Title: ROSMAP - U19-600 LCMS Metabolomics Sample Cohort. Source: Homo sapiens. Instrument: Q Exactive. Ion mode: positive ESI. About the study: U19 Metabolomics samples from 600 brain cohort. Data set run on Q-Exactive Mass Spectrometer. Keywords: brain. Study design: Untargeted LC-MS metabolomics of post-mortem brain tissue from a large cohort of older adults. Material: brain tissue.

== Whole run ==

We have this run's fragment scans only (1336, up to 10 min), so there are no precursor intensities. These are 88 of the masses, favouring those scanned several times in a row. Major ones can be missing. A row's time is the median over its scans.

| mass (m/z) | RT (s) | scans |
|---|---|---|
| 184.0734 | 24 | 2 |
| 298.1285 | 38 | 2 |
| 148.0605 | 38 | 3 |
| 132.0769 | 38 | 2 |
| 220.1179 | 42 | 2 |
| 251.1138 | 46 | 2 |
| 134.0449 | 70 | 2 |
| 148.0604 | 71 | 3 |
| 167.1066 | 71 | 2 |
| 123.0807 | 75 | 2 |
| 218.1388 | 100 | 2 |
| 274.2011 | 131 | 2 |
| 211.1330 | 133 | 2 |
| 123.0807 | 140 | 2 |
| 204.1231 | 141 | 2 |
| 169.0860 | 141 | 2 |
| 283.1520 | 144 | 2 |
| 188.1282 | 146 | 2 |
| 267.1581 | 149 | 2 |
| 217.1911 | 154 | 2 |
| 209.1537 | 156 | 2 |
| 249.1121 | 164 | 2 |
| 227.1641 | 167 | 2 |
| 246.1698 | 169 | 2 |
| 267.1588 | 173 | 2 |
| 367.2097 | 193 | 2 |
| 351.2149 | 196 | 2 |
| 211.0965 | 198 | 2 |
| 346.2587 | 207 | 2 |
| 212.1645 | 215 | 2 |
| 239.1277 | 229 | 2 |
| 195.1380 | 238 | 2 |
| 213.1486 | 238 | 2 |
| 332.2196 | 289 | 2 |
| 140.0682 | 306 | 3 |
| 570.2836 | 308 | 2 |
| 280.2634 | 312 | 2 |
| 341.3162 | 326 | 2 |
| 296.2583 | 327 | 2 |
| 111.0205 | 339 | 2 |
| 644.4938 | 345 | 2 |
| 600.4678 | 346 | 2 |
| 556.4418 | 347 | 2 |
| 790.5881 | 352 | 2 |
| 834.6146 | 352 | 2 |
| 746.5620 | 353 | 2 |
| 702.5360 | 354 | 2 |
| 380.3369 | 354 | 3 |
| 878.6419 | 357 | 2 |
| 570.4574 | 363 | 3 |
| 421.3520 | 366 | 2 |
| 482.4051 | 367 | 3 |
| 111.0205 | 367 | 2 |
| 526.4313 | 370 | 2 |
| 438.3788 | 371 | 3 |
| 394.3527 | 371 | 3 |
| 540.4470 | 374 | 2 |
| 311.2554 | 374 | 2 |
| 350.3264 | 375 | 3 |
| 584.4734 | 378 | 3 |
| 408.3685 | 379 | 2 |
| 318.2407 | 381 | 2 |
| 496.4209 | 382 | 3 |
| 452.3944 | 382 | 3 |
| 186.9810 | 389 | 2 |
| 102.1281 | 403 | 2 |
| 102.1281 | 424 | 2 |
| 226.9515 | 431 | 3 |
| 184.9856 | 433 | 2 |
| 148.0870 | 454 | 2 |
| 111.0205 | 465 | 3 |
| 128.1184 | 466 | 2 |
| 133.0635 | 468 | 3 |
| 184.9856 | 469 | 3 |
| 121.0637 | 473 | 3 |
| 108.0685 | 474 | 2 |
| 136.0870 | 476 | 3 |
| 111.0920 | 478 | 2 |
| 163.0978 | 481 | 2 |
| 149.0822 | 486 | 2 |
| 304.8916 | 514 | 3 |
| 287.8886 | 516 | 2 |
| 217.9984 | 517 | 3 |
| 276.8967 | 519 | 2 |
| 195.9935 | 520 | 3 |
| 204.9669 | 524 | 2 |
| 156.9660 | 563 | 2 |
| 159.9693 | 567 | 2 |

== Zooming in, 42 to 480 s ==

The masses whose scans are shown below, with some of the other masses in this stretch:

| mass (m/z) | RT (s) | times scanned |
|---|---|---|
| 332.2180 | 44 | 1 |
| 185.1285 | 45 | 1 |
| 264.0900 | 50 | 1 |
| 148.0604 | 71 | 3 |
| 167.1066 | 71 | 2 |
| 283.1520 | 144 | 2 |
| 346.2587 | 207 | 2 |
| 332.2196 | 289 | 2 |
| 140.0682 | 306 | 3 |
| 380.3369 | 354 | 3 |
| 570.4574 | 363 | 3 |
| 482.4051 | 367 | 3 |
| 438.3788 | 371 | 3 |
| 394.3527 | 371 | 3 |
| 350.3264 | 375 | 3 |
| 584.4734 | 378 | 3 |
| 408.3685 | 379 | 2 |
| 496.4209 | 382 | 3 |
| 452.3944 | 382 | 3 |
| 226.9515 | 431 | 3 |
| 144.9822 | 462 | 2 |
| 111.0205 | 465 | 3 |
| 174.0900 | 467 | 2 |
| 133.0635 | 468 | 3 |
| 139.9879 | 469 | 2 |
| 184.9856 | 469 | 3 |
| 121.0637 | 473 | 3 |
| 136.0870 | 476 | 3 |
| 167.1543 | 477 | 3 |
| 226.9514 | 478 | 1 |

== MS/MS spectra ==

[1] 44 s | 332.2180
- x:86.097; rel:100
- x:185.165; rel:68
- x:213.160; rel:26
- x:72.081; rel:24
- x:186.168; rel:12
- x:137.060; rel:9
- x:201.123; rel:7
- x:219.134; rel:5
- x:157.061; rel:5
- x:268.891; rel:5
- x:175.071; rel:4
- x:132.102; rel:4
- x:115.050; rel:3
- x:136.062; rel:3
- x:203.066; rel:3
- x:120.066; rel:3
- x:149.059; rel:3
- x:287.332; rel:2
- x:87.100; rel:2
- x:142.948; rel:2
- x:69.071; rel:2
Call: Likely formula C15H29N3O5 ([M+H]+, ion C15H30N3O5+).
Structure candidates for C15H29N3O5 [M+H]+, most likely first:
Leu-Val-Thr, CC(C)CC(N)C(=O)NC(C(=O)NC(C(=O)O)C(C)O)C(C)C, p=9%
Ile-Val-Thr, CCC(C)C(N)C(=O)NC(C(=O)NC(C(=O)O)C(C)O)C(C)C, p=3%
something else, p=88%
Peaks:
219.134 C9H19N2O4+ (C6H11NO lost)
213.160 C11H21N2O2+ (C4H9NO3 lost)
201.123 C9H17N2O3+ (C6H13NO2 lost)
185.165 C10H21N2O+ (C5H9NO4 lost)
175.071 C6H11N2O4+ (C9H19NO lost)
157.061 C6H9N2O3+ (C9H21NO2 lost)
137.060 C8H9O2+
132.102 C6H14NO2+
86.097 C5H12N+
72.081 C4H10N+

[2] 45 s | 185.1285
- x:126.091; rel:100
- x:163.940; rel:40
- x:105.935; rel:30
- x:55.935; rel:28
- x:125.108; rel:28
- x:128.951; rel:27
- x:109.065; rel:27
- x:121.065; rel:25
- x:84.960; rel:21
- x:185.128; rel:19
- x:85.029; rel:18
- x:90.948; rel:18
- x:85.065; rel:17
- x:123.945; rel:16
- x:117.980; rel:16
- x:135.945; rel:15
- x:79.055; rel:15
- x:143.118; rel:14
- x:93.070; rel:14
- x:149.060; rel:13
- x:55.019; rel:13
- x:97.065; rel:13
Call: Likely formula C9H16N2O2 ([M+H]+, ion C9H17N2O2+).
Structure candidates for C9H16N2O2 [M+H]+, most likely first:
N-[3-(2-oxopyrrolidin-1-yl)propyl]acetamide, CC(=O)NCCCN1CCCC1=O, p=19%
N-(4-acetamidobutyl)prop-2-enamide, C=CC(=O)NCCCCNC(C)=O (in silico), p=10%
something else, p=71%
Peaks:
185.128 C9H17N2O2+ precursor
143.118 C7H15N2O+ (C2H2O lost)
126.091 C7H12NO+ (C2H5NO lost)
125.108 C7H13N2+ (C2H4O2 lost)
121.065 C8H9O+
109.065 C7H9O+ (C2H8N2O lost)
97.065 C6H9O+ (C3H8N2O lost)
93.070 C7H9+ (C2H8N2O2 lost)
85.065 C5H9O+ (C4H8N2O lost)
85.029 C4H5O2+ (C5H12N2 lost)
79.055 C6H7+ (C3H10N2O2 lost)
55.019 C3H3O+ (C6H14N2O lost)

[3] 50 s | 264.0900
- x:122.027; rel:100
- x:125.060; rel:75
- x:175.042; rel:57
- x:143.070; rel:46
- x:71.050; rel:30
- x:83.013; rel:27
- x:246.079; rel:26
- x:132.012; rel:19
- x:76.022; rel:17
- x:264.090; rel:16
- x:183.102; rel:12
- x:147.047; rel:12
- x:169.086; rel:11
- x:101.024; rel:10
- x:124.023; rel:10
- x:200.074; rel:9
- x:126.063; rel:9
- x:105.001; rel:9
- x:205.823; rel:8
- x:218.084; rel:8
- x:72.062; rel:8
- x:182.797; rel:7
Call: Likely formula C10H17NO5S ([M+H]+, ion C10H18NO5S+). Likely class: Carboxylic acids and derivatives.
Peaks:
264.090 C10H18NO5S+ precursor
246.079 C10H16NO4S+ (H2O lost)
200.074 C9H14NO2S+ (CH2O2 + H2O lost)
183.102 C10H15O3+ (H3NO2S lost)
175.042 C7H11O3S+ (C3H7NO2 lost)
169.086 C9H13O3+ (CH5NO2S lost)
147.047 C6H11O2S+ (C4H7NO3 lost)
143.070 C7H11O3+ (C3H7NO2S lost)
132.012 C4H6NO2S+ (C6H12O3 lost)
125.060 C7H9O2+ (C3H9NO3S lost)
124.023 C6H6NS+
122.027 C3H8NO2S+ (C7H10O3 lost)
105.001 C3H5O2S+ (C7H13NO3 lost)
101.024 C4H5O3+ (C6H13NO2S lost)
83.013 C4H3O2+ (C6H15NO3S lost)
76.022 C2H6NS+ (C8H12O5 lost)
71.050 C4H7O+ (C6H11NO4S lost)

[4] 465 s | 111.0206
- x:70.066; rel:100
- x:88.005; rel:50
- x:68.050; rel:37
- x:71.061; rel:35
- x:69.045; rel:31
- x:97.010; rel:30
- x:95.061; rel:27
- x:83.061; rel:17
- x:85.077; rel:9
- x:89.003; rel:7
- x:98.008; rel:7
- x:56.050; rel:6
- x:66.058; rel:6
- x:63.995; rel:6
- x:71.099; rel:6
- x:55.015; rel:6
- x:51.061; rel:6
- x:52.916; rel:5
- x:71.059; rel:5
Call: No annotation.

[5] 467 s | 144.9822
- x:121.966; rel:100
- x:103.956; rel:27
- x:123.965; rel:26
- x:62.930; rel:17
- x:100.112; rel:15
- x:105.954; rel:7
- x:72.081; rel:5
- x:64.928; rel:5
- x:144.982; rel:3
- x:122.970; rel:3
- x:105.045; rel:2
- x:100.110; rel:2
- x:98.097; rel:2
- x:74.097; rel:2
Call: Likely inorganic or metal-containing ion.

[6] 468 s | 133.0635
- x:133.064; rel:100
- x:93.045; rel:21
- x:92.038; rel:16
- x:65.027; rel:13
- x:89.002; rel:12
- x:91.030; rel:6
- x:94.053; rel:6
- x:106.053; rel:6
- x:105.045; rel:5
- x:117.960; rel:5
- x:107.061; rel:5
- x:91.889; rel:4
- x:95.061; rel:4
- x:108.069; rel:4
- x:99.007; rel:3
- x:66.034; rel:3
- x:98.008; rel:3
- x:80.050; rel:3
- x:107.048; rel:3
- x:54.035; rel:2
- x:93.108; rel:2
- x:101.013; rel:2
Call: Losses from the precursor: HCN to 106.053. Low-mass fragments fit 105.045 C6H5N2+, 95.061 C5H7N2+, 93.045 C5H5N2+, 91.030 C5H3N2+, 66.034 C4H4N+.

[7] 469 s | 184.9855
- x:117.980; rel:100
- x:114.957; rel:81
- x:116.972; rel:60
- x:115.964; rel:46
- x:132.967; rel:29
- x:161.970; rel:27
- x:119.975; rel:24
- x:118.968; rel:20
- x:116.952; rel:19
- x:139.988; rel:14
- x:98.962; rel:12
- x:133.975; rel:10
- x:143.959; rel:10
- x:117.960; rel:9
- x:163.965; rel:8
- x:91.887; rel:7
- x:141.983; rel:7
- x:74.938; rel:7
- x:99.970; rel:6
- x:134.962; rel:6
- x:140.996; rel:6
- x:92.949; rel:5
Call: Likely inorganic or metal-containing ion.

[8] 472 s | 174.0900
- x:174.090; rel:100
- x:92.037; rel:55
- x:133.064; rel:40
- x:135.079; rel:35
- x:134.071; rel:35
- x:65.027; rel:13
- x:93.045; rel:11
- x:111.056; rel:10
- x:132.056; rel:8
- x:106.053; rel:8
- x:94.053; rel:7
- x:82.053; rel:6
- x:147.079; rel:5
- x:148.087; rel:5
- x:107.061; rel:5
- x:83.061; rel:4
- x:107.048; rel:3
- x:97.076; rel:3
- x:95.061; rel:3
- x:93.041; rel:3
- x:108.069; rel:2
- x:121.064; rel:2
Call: Low-mass fragments fit 134.071 C7H8N3+, 132.056 C7H6N3+, 107.061 C6H7N2+, 97.076 C5H9N2+.

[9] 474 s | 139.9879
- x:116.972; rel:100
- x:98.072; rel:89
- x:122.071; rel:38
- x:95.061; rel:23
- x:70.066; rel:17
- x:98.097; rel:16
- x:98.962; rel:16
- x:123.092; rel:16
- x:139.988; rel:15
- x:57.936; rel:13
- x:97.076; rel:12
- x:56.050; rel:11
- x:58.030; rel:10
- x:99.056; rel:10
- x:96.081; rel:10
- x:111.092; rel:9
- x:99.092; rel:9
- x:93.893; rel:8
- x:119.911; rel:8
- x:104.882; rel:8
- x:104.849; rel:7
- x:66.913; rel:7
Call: Likely inorganic or metal-containing ion. A better scan would help confirm this.

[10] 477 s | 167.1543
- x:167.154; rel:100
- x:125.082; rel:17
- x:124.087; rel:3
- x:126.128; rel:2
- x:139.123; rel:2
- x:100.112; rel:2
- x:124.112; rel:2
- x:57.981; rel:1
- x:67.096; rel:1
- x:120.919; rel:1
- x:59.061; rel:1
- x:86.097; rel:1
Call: Tentative composition C10H19N2+. A better scan would help confirm this.

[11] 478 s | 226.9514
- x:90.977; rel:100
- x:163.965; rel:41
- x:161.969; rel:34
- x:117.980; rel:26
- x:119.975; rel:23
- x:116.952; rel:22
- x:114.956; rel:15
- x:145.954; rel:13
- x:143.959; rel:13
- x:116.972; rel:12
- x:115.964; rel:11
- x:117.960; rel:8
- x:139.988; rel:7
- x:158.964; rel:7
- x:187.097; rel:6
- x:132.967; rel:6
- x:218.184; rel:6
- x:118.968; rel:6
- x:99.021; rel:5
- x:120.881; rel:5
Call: Likely salt cluster ion.

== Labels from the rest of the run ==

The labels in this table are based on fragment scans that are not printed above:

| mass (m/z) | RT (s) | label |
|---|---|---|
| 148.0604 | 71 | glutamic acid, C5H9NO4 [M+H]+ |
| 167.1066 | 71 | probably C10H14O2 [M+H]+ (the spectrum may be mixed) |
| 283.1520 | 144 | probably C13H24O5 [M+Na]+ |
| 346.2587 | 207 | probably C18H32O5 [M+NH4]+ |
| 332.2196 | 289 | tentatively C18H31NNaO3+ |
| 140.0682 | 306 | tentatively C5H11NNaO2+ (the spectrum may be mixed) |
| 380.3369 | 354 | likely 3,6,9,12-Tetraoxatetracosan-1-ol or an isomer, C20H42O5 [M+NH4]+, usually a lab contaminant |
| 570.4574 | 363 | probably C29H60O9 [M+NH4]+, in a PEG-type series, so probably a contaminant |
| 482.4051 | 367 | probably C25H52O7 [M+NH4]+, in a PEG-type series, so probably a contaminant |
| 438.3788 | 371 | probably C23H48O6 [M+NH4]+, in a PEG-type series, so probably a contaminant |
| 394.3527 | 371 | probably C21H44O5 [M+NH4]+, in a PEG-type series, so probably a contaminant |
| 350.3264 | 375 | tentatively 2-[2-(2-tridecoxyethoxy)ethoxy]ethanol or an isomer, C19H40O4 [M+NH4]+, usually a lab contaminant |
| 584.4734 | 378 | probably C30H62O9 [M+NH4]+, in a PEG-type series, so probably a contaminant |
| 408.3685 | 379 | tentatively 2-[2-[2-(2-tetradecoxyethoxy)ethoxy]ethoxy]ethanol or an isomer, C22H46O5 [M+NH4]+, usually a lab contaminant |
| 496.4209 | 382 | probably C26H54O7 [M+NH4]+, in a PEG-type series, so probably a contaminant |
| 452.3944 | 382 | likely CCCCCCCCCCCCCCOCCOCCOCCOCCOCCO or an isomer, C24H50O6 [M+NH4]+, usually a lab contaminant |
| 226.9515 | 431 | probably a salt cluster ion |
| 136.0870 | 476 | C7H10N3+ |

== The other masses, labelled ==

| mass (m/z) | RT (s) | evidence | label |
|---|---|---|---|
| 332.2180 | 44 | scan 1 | probably C15H29N3O5 [M+H]+ |
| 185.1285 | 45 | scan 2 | probably C9H16N2O2 [M+H]+ |
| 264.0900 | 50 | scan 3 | probably C10H17NO5S [M+H]+ |
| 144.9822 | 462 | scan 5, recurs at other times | probably an inorganic or metal-containing ion (perhaps background, or a peak's tail) |
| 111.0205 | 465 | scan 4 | unassigned |
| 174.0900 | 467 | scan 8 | unassigned |
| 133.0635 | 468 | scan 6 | unassigned |
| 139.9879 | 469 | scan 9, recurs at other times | probably an inorganic or metal-containing ion (perhaps background, or a peak's tail) |
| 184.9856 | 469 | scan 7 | probably an inorganic or metal-containing ion |
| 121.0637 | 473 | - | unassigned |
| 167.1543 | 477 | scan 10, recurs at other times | tentatively C10H19N2+ (perhaps background, or a peak's tail) |
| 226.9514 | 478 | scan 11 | probably a salt cluster ion |